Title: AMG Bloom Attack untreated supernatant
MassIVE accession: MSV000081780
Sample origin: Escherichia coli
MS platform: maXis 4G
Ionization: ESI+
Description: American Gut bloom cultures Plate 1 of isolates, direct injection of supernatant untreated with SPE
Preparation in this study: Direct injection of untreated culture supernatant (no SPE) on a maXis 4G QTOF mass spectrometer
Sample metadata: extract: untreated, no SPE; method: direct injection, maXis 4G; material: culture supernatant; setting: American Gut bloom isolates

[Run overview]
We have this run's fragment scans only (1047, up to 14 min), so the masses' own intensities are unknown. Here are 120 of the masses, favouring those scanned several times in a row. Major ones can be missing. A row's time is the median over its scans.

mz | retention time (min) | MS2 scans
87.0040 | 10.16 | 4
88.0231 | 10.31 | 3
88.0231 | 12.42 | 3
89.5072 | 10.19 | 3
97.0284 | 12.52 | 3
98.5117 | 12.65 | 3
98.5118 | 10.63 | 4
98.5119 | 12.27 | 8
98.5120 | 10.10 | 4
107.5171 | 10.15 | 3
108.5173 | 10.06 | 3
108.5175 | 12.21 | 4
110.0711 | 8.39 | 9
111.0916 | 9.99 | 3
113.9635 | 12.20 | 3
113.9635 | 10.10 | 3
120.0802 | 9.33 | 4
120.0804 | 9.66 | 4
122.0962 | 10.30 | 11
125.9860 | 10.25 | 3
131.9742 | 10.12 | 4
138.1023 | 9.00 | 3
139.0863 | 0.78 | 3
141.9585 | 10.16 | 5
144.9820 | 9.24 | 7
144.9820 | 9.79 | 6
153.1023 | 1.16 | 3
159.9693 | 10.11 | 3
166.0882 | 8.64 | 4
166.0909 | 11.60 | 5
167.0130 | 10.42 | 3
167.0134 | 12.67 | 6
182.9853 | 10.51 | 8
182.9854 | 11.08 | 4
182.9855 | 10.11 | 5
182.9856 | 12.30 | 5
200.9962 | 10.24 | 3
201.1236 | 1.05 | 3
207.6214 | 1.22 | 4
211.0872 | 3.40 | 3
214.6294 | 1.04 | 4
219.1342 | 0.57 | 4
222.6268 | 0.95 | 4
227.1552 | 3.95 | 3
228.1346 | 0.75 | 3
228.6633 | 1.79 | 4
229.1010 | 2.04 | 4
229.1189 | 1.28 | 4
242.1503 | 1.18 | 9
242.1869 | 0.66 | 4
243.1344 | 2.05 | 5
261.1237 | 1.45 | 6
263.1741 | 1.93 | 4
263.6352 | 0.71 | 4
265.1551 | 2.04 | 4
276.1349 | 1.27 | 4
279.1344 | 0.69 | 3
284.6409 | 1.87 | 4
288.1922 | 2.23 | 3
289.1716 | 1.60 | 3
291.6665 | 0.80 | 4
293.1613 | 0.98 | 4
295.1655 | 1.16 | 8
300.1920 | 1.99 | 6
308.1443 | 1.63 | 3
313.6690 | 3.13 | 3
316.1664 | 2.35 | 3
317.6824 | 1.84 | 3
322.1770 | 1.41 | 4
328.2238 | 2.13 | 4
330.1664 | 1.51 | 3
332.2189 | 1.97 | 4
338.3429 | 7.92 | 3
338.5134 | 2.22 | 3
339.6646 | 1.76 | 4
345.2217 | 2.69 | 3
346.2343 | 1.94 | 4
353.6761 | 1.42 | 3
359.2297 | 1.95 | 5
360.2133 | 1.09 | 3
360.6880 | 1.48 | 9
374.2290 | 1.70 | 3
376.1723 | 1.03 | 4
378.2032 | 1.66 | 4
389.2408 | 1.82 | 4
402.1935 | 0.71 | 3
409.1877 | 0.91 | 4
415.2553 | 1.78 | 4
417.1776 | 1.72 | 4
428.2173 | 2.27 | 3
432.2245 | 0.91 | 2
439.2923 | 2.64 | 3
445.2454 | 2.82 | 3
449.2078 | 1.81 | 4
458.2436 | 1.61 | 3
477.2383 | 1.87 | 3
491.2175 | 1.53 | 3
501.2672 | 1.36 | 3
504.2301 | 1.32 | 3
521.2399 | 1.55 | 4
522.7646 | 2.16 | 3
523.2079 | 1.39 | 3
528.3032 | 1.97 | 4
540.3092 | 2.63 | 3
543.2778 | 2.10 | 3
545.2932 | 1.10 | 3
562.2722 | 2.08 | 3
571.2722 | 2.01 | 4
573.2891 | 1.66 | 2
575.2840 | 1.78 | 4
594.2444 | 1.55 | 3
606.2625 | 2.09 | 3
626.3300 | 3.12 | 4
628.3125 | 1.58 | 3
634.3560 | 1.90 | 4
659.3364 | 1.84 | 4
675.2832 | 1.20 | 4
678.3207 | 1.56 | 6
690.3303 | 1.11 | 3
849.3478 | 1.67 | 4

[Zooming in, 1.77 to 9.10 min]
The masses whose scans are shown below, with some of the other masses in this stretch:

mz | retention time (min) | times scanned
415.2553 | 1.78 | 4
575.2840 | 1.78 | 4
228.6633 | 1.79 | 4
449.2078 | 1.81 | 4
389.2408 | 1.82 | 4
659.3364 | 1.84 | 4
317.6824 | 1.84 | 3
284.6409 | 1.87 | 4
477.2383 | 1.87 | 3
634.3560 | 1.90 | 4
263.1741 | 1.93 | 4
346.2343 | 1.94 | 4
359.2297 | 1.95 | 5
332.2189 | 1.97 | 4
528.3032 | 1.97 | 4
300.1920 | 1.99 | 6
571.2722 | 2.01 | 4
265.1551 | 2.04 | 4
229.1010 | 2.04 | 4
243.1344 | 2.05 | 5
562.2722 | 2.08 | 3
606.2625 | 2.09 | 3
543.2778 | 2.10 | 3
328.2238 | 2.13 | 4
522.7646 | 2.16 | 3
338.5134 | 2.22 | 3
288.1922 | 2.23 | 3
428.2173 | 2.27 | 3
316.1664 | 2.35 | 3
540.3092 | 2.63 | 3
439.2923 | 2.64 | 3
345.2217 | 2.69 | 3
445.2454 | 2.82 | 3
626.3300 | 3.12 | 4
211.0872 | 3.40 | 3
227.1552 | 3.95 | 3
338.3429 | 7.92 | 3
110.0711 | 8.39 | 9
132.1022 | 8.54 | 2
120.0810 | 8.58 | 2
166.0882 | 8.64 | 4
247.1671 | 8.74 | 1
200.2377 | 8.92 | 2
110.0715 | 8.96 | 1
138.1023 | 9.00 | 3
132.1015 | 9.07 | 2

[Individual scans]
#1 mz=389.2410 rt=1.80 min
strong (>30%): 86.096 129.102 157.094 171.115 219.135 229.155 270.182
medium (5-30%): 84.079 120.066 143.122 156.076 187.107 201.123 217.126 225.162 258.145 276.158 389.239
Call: C17H33N4O6+; most likely C17H32N4O6 as [M+H]+. No structure assigned. Class: Polypeptides.
Annotated peaks:
  86.096 C5H12N+
  120.066 C4H10NO3+
  129.102 C6H13N2O+
  187.107 C8H15N2O3+
  201.123 C9H17N2O3+
  219.135 C9H19N2O4+
  229.155 C11H21N2O3+
  258.145 C11H20N3O4+
  270.182 C13H24N3O3+
  276.158 C16H22NO3+
  389.239 C17H33N4O6+ precursor

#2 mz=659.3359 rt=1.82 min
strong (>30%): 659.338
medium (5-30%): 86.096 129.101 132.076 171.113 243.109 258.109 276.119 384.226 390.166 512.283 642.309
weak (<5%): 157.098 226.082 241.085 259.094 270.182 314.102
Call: C27H47N8O11+; most likely C27H46N8O11 as [M+H]+. No structure assigned. Class: Polypeptides.
Annotated peaks:
  86.096 C5H12N+
  132.076 C4H10N3O2+
  157.098 C7H13N2O2+
  171.113 C8H15N2O2+
  241.085 C15H13O3+
  259.094 C11H11N6O2+
  270.182 C13H24N3O3+
  390.166 C19H24N3O6+
  642.309 C27H44N7O11+ (NH3 lost)
  659.338 C27H47N8O11+ precursor

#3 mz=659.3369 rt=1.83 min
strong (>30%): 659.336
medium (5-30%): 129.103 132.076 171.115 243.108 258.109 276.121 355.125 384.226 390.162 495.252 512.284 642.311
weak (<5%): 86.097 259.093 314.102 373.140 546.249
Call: C27H47N8O11+; most likely C27H46N8O11 as [M+H]+. No structure assigned. Class: Polypeptides.
Annotated peaks:
  86.097 C5H12N+
  129.103 C6H13N2O+
  132.076 C4H10N3O2+
  390.162 C14H24N5O8+
  546.249 C21H36N7O10+
  642.311 C27H44N7O11+ (NH3 lost)
  659.336 C27H47N8O11+ precursor

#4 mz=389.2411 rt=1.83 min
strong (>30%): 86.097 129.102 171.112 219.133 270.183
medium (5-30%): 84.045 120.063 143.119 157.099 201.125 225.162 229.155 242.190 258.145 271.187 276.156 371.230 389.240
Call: C17H33N4O6+; most likely C17H32N4O6 as [M+H]+. No structure assigned. Class: Polypeptides.
Annotated peaks:
  84.045 C4H6NO+
  86.097 C5H12N+
  129.102 C6H13N2O+
  171.112 C8H15N2O2+
  201.125 C12H15N3+•
  219.133 C9H19N2O4+
  229.155 C11H21N2O3+
  258.145 C11H20N3O4+
  276.156 C11H22N3O5+
  371.230 C17H31N4O5+ (H2O lost)
  389.240 C17H33N4O6+ precursor

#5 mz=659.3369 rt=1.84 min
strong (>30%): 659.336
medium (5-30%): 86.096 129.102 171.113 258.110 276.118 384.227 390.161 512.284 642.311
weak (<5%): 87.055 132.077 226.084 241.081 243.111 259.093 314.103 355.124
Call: C27H47N8O11+; most likely C27H46N8O11 as [M+H]+. No structure assigned. Class: Polypeptides.
Annotated peaks:
  86.096 C5H12N+
  87.055 C3H7N2O+
  129.102 C6H13N2O+
  132.077 C4H10N3O2+
  171.113 C8H15N2O2+
  226.084 C10H8N7+
  241.081 C10H13N2O5+
  243.111 C10H11N8+
  258.110 C11H12N7O+
  276.118 C10H18N3O6+
  384.227 C22H30N3O3+
  390.161 C14H24N5O8+
  642.311 C27H44N7O11+ (NH3 lost)
  659.336 C27H47N8O11+ precursor

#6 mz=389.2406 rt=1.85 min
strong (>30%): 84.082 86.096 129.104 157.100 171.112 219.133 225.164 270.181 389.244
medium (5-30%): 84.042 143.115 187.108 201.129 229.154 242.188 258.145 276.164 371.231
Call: C17H33N4O6+; most likely C17H32N4O6 as [M+H]+. No structure assigned. Class: Polypeptides.
Annotated peaks:
  86.096 C5H12N+
  171.112 C8H15N2O2+
  187.108 C8H15N2O3+
  219.133 C9H19N2O4+
  229.154 C11H21N2O3+
  258.145 C11H20N3O4+
  270.181 C13H24N3O3+
  389.244 C17H33N4O6+ precursor

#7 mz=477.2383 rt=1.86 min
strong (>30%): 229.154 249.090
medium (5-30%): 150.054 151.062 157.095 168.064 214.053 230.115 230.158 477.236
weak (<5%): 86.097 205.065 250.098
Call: The ion is C20H37N4O7S+. Class: Polypeptides.
Annotated peaks:
  86.097 C5H12N+
  150.054 C8H8NO2+
  151.062 C6H7N4O+
  214.053 C9H12NO3S+
  229.154 C11H21N2O3+
  250.098 C15H12N3O+
  477.236 C20H37N4O7S+ precursor

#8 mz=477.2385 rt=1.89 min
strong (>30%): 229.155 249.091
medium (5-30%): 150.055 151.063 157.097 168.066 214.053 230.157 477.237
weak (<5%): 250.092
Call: C20H37N4O7S+; most likely C20H36N4O7S as [M+H]+. No structure assigned. Class: Polypeptides.
Annotated peaks:
  150.055 C8H8NO2+
  157.097 C7H13N2O2+
  168.066 C8H10NO3+
  214.053 C9H12NO3S+
  229.155 C11H21N2O3+
  477.237 C20H37N4O7S+ precursor
Possible structures for C20H36N4O7S [M+H]+ (probability):
  CCC(C)C(NC(=O)C1CCCN1C(=O)C(CCS(C)=O)NC(=O)C(N)C(C)O)C(=O)O (in silico): 8%
  CC(C)CC(NC(=O)C1CCCN1C(=O)C(CCS(C)=O)NC(=O)C(N)C(C)O)C(=O)O (in silico): 3%
  something else: 89%

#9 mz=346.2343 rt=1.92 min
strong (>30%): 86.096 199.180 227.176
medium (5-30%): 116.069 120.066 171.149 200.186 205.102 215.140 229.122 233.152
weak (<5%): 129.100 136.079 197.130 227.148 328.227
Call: C16H32N3O5+; most likely C16H31N3O5 as [M+H]+. No structure assigned. Class: Polypeptides.
Annotated peaks:
  86.096 C5H12N+
  116.069 C5H10NO2+
  120.066 C4H10NO3+
  171.149 C9H19N2O+
  197.130 C10H17N2O2+
  199.180 C11H23N2O+
  215.140 C10H19N2O3+
  227.176 C12H23N2O2+
  233.152 C13H19N3O+•

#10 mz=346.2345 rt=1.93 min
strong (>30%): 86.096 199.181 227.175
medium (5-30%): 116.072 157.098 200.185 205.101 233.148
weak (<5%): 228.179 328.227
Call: C16H32N3O5+; most likely C16H31N3O5 as [M+H]+. No structure assigned. Class: Polypeptides.
Annotated peaks:
  86.096 C5H12N+
  157.098 C7H13N2O2+
  199.181 C11H23N2O+
  227.175 C12H23N2O2+

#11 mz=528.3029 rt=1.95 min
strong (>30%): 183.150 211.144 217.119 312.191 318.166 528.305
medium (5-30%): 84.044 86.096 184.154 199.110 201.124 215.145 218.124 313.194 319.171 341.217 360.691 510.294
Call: C24H42N5O8+; most likely C24H41N5O8 as [M+H]+. No structure assigned. Class: Polypeptides.
Annotated peaks:
  84.044 C4H6NO+
  86.096 C5H12N+
  183.150 C10H19N2O+
  199.110 C12H13N3+•
  201.124 C9H17N2O3+
  211.144 C11H19N2O2+
  217.119 C9H17N2O4+
  312.191 C15H26N3O4+
  318.166 C13H24N3O6+
  510.294 C24H40N5O7+ (H2O lost)
  528.305 C24H42N5O8+ precursor
Possible structures for C24H41N5O8 [M+H]+ (probability):
  CCC(C)C(NC(=O)C1CCCN1)C(=O)NC(C(=O)N1CCCC1C(=O)NC(C(=O)O)C(C)O)C(C)O (in silico): 8%
  CC(C)CC(NC(=O)C1CCCN1)C(=O)NC(C(=O)N1CCCC1C(=O)NC(C(=O)O)C(C)O)C(C)O (in silico): 5%
  something else: 87%

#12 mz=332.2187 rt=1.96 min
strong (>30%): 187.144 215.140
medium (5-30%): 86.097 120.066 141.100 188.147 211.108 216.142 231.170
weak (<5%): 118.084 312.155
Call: C15H30N3O5+; most likely C15H29N3O5 as [M+H]+. No structure assigned.
Annotated peaks:
  86.097 C5H12N+
  120.066 C4H10NO3+
  187.144 C9H19N2O2+
  215.140 C10H19N2O3+
  231.170 C11H23N2O3+
Possible structures for C15H29N3O5 [M+H]+ (probability):
  Thr-Ile-Val, CCC(C)C(NC(=O)C(N)C(C)O)C(=O)NC(C(=O)O)C(C)C: 13%
  Thr-Leu-Val, CC(C)CC(NC(=O)C(N)C(C)O)C(=O)NC(C(=O)O)C(C)C: 12%
  something else: 75%

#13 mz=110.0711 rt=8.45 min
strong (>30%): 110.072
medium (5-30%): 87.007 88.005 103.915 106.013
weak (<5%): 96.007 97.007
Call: The ion is C5H8N3+. A better scan would help confirm this.

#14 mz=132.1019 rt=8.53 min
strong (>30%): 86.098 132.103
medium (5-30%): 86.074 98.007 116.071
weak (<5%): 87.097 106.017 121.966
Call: The ion is C6H14NO2+. A better scan would help confirm this.

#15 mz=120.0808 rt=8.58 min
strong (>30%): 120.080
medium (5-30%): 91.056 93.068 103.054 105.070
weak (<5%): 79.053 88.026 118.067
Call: The ion is C8H10N+. May be an in-source fragment.

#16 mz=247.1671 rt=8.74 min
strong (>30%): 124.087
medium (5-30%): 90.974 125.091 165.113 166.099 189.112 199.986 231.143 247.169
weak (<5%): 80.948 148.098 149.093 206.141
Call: Ion formula probably C12H19N6+. A better scan would help confirm this.
Annotated peaks:
  124.087 C6H10N3+
  165.113 C8H13N4+ (C4H6N2 lost)
  189.112 C10H13N4+ (C2H6N2 lost)
  206.141 C10H16N5+ (C2H3N lost)
  247.169 C12H19N6+ precursor

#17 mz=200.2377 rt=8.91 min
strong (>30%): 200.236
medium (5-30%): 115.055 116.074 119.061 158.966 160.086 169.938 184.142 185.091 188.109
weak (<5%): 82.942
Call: Ion formula probably C13H30N+.

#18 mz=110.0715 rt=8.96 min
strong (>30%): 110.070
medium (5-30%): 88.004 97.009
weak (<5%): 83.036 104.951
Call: C5H8N3+; most likely C5H7N3 as [M+H]+. No structure assigned.

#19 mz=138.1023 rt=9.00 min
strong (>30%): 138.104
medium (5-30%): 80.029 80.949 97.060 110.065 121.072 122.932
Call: Ion formula probably C7H12N3+. A better scan would help confirm this.

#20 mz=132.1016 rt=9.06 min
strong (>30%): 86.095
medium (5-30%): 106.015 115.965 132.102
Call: [M+H]+ of C6H13NO2; a weak lead is Leucine, CC(C)CC(N)C(=O)O or something close to it. Class: Carboxylic acids and derivatives.
Annotated peaks:
  86.095 C5H12N+ (CH2O2 lost)
  132.102 C6H14NO2+ precursor

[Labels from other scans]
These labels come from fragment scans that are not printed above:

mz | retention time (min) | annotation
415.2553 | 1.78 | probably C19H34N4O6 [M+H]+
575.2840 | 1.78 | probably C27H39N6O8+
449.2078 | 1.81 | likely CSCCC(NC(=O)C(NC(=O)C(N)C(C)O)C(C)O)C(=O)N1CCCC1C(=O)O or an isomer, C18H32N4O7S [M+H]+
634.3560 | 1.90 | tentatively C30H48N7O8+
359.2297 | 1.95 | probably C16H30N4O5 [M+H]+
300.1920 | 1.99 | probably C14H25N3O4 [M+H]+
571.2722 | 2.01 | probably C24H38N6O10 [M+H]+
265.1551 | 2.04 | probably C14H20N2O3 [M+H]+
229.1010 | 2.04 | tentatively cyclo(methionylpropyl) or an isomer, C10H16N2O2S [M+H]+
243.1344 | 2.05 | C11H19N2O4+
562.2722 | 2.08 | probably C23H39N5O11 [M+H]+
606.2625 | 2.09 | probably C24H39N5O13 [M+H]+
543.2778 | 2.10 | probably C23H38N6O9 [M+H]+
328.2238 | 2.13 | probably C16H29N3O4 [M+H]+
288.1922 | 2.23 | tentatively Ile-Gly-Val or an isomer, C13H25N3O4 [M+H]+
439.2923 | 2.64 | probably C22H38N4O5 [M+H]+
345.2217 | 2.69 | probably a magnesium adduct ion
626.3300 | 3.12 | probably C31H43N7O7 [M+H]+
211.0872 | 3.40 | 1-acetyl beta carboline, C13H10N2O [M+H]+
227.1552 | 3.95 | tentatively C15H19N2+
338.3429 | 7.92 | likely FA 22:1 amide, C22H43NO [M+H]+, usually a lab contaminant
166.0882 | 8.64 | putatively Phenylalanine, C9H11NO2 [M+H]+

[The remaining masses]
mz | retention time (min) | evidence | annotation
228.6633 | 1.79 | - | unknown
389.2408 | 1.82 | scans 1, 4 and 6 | probably C17H32N4O6 [M+H]+
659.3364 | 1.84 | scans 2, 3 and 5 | probably C27H46N8O11 [M+H]+
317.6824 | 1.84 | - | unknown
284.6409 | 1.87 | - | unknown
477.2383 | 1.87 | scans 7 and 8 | probably C20H36N4O7S [M+H]+
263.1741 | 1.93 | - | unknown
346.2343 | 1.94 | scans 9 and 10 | probably C16H31N3O5 [M+H]+
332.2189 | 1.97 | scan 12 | probably C15H29N3O5 [M+H]+
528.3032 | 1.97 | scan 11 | probably C24H41N5O8 [M+H]+
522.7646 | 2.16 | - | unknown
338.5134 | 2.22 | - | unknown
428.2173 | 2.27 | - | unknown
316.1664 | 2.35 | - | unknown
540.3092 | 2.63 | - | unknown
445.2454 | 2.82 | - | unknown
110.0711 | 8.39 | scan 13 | probably C5H8N3+
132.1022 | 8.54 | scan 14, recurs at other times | probably C6H14NO2+ (perhaps background, or a peak's tail)
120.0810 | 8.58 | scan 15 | probably C8H10N+
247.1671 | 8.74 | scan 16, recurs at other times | tentatively C12H19N6+ (perhaps background, or a peak's tail)
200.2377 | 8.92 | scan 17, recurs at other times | tentatively C13H30N+ (perhaps background, or a peak's tail)
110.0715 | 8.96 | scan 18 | probably C5H7N3 [M+H]+
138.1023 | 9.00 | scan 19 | tentatively C7H12N3+
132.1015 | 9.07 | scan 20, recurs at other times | tentatively Leucine or an isomer, C6H13NO2 [M+H]+ (perhaps background, or a peak's tail)